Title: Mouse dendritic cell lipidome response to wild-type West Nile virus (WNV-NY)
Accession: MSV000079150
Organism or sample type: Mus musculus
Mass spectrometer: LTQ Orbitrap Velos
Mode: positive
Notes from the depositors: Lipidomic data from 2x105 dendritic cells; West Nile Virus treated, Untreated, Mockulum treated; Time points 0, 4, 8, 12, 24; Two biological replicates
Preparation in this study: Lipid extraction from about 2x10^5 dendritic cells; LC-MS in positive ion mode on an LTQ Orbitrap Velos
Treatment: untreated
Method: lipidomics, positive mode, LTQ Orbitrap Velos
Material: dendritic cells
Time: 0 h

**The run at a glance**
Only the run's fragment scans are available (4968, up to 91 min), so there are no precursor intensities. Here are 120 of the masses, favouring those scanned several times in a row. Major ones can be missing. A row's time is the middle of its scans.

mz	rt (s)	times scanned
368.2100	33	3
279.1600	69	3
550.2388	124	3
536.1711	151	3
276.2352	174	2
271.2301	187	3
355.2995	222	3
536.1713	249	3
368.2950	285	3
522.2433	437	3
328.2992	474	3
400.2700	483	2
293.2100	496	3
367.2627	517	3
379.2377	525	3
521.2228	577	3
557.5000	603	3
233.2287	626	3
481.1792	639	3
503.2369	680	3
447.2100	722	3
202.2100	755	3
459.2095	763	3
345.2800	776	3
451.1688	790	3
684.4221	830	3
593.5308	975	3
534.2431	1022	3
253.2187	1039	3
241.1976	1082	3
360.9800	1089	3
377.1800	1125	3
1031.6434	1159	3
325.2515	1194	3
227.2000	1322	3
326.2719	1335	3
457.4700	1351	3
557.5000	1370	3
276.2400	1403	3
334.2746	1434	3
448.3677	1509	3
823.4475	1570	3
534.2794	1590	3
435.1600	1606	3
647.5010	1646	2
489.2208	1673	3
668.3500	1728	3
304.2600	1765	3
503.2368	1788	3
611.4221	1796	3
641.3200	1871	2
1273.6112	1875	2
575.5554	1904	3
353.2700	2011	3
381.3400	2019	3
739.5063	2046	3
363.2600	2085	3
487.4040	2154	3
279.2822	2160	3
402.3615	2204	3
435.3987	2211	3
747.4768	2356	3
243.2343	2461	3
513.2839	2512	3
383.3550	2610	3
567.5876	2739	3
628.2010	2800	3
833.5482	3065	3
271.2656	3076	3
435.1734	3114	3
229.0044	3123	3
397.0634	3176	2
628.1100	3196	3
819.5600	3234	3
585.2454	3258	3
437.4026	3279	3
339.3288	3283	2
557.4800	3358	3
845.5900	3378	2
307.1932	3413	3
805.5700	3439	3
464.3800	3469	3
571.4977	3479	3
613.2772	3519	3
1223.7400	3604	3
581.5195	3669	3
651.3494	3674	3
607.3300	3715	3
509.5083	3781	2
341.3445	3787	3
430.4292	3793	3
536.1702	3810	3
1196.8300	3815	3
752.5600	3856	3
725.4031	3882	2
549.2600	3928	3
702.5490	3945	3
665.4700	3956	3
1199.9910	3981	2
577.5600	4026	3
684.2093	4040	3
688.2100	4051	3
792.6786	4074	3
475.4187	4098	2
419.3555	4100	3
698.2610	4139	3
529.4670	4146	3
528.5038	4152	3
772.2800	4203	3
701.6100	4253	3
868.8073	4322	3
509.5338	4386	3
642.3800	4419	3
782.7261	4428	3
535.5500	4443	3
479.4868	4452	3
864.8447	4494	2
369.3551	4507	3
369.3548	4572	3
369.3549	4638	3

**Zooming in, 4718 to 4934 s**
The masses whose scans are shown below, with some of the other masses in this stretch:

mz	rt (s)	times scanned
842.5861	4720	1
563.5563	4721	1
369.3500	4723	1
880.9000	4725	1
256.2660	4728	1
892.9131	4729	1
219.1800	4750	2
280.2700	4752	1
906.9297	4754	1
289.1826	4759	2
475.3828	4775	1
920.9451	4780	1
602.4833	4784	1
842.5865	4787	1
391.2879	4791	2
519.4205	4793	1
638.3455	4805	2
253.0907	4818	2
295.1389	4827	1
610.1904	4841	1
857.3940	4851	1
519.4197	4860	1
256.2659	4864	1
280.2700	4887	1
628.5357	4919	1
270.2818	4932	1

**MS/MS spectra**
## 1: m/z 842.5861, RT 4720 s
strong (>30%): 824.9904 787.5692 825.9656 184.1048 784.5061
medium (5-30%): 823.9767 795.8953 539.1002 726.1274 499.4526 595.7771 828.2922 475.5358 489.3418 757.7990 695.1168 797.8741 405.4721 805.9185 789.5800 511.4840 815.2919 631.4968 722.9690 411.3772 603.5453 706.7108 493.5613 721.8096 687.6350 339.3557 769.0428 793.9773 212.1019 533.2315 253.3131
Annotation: Best ion formula, uncertain: C50H76N5O6+. Another ion of the same compound would help confirm this.

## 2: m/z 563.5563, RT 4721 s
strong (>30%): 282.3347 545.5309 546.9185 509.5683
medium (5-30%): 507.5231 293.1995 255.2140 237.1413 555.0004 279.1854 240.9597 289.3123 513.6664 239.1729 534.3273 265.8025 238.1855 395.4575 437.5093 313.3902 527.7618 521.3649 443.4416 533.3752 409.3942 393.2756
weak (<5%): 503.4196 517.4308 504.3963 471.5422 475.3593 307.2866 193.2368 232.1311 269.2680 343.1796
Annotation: Best ion formula, uncertain: C36H71N2O2+. Some main peaks are unassigned, so the spectrum may be mixed.

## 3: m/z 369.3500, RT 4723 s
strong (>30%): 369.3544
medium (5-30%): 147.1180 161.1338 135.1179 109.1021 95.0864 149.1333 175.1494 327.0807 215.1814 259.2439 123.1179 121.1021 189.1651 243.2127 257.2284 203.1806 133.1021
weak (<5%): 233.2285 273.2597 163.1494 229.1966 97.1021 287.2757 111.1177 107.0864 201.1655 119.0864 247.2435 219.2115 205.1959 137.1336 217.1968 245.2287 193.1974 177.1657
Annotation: Ranked ion formulas (unconfirmed): C22H45N2O2+, score 0.19. Low-mass fragments fit 163.1494 C12H19+, 161.1338 C12H17+, 149.1333 C11H17+, 147.1180 C11H15+, 137.1336 C10H17+, 135.1179 C10H15+, 133.1021 C10H13+, 123.1179 C9H15+, 121.1021 C9H13+, 119.0864 C9H11+, 111.1177 C8H15+, 109.1021 C8H13+, 107.0864 C8H11+, 97.1021 C7H13+, 95.0864 C7H11+.

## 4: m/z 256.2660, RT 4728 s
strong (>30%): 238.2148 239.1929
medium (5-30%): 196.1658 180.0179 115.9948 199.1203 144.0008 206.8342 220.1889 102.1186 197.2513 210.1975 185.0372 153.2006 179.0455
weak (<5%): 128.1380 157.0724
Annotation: Best ion formula, uncertain: C16H34NO+. Some main peaks are unassigned, so the spectrum may be mixed.

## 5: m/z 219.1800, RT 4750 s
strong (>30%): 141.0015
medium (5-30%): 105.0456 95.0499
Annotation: Not annotated.

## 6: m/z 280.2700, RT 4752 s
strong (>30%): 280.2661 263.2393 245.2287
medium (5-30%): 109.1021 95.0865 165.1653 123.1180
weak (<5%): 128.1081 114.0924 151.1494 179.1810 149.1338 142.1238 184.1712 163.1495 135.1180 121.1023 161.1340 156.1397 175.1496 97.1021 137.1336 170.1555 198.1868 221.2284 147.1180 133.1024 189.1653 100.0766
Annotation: Unknown.

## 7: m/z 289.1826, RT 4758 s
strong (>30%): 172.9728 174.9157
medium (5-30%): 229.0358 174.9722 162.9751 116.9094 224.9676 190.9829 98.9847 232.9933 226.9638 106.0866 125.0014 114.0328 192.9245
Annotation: Best ion formula, uncertain: C18H25O3+. A better scan would help confirm this.

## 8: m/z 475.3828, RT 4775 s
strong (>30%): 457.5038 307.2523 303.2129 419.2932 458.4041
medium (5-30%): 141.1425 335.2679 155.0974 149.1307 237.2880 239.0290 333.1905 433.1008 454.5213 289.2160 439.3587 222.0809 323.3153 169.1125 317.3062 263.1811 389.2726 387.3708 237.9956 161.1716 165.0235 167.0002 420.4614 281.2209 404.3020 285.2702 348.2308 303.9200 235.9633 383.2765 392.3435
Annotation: Best ion formula, uncertain: C30H51O4+. Some main peaks are unassigned, so the spectrum may be mixed.

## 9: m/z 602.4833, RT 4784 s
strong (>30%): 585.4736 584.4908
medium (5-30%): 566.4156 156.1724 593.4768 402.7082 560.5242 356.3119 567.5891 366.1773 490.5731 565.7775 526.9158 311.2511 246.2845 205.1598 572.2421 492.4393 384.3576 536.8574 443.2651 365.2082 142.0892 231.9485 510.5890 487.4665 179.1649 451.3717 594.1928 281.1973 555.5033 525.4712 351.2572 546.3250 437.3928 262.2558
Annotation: Best ion formula, uncertain: C37H64NO5+.

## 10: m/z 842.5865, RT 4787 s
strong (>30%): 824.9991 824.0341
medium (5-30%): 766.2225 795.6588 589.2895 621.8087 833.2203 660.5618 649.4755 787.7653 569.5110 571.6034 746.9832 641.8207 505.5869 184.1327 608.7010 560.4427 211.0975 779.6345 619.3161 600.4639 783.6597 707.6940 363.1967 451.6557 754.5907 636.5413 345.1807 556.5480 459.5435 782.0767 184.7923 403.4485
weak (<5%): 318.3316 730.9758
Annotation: Best ion formula, uncertain: C50H76N5O6+. Another ion of the same compound would help confirm this.

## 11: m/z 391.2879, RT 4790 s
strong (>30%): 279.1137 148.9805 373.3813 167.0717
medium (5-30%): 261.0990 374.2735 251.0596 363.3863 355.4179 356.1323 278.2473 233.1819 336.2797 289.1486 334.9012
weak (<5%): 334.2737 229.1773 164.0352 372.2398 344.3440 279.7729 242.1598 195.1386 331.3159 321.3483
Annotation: Best ion formula, uncertain: C24H39O4+. Some main peaks are unassigned, so the spectrum may be mixed.

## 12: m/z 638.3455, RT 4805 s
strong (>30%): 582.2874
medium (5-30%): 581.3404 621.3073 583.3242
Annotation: Unassigned.

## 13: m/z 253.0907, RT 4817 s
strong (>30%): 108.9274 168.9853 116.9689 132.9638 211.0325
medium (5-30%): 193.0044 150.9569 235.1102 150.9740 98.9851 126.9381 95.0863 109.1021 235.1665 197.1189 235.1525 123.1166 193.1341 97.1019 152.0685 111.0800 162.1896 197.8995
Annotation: Low-mass fragments fit 109.1021 C8H13+, 97.1019 C7H13+, 95.0863 C7H11+.

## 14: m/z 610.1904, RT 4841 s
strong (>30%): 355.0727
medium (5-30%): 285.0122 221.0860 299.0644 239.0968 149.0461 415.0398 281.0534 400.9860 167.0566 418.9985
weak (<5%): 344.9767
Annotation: Likely siloxane background ion.

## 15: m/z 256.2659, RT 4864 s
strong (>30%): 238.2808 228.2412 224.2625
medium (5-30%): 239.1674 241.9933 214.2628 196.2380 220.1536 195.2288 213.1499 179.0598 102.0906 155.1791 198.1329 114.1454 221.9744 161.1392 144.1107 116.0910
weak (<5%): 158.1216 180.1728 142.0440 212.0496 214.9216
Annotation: Best ion formula, uncertain: C16H34NO+. A better scan would help confirm this. Some main peaks are unassigned, so the spectrum may be mixed.

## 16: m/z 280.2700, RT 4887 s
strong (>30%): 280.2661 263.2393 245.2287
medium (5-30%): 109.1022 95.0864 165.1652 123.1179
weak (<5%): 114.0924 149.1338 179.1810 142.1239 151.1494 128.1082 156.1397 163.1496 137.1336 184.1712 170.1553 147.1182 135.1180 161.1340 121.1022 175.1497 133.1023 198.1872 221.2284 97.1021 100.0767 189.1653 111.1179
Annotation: No annotation.

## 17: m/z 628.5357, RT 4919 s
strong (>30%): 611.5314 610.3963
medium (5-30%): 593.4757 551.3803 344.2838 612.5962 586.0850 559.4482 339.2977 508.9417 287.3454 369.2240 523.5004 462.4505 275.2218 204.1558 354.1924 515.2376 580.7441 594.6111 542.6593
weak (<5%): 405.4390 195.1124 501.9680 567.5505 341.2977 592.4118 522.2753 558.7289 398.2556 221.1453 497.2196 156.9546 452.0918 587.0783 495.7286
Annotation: Best ion formula, uncertain: C40H70NO4+.
Peak assignments: 611.5314 C40H69NO3+• | 344.2838 C19H38NO4+

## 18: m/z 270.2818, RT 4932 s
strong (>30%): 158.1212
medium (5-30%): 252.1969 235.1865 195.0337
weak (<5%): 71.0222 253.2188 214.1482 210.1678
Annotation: Best ion formula, uncertain: C17H36NO+. Some main peaks are unassigned, so the spectrum may be mixed.

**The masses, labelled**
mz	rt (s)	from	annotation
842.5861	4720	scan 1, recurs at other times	tentatively C50H76N5O6+ (perhaps background, or a peak's tail)
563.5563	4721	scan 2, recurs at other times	tentatively C36H71N2O2+ (the spectrum may be mixed) (perhaps background, or a peak's tail)
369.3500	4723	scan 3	unknown
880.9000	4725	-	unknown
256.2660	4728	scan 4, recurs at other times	tentatively C16H34NO+ (the spectrum may be mixed) (perhaps background, or a peak's tail)
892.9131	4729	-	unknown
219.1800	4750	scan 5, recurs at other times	unknown (perhaps background, or a peak's tail)
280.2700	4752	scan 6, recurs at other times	unknown (perhaps background, or a peak's tail)
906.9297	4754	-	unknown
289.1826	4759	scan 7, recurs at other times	tentatively C18H25O3+ (perhaps background, or a peak's tail)
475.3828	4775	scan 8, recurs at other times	tentatively C30H51O4+ (the spectrum may be mixed) (perhaps background, or a peak's tail)
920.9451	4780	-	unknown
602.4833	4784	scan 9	tentatively C37H64NO5+
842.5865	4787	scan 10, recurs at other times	tentatively C50H76N5O6+ (perhaps background, or a peak's tail)
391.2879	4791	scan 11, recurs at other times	tentatively C24H39O4+ (the spectrum may be mixed) (perhaps background, or a peak's tail)
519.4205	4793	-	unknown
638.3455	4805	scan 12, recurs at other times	unknown (perhaps background, or a peak's tail)
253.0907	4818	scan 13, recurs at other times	unknown (perhaps background, or a peak's tail)
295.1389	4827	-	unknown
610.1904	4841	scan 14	probably a siloxane background ion
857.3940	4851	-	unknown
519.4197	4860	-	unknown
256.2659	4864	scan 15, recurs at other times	tentatively C16H34NO+ (the spectrum may be mixed) (perhaps background, or a peak's tail)
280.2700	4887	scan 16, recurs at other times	unknown (perhaps background, or a peak's tail)
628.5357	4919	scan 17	tentatively C40H70NO4+
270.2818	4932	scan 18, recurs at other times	tentatively C17H36NO+ (the spectrum may be mixed) (perhaps background, or a peak's tail)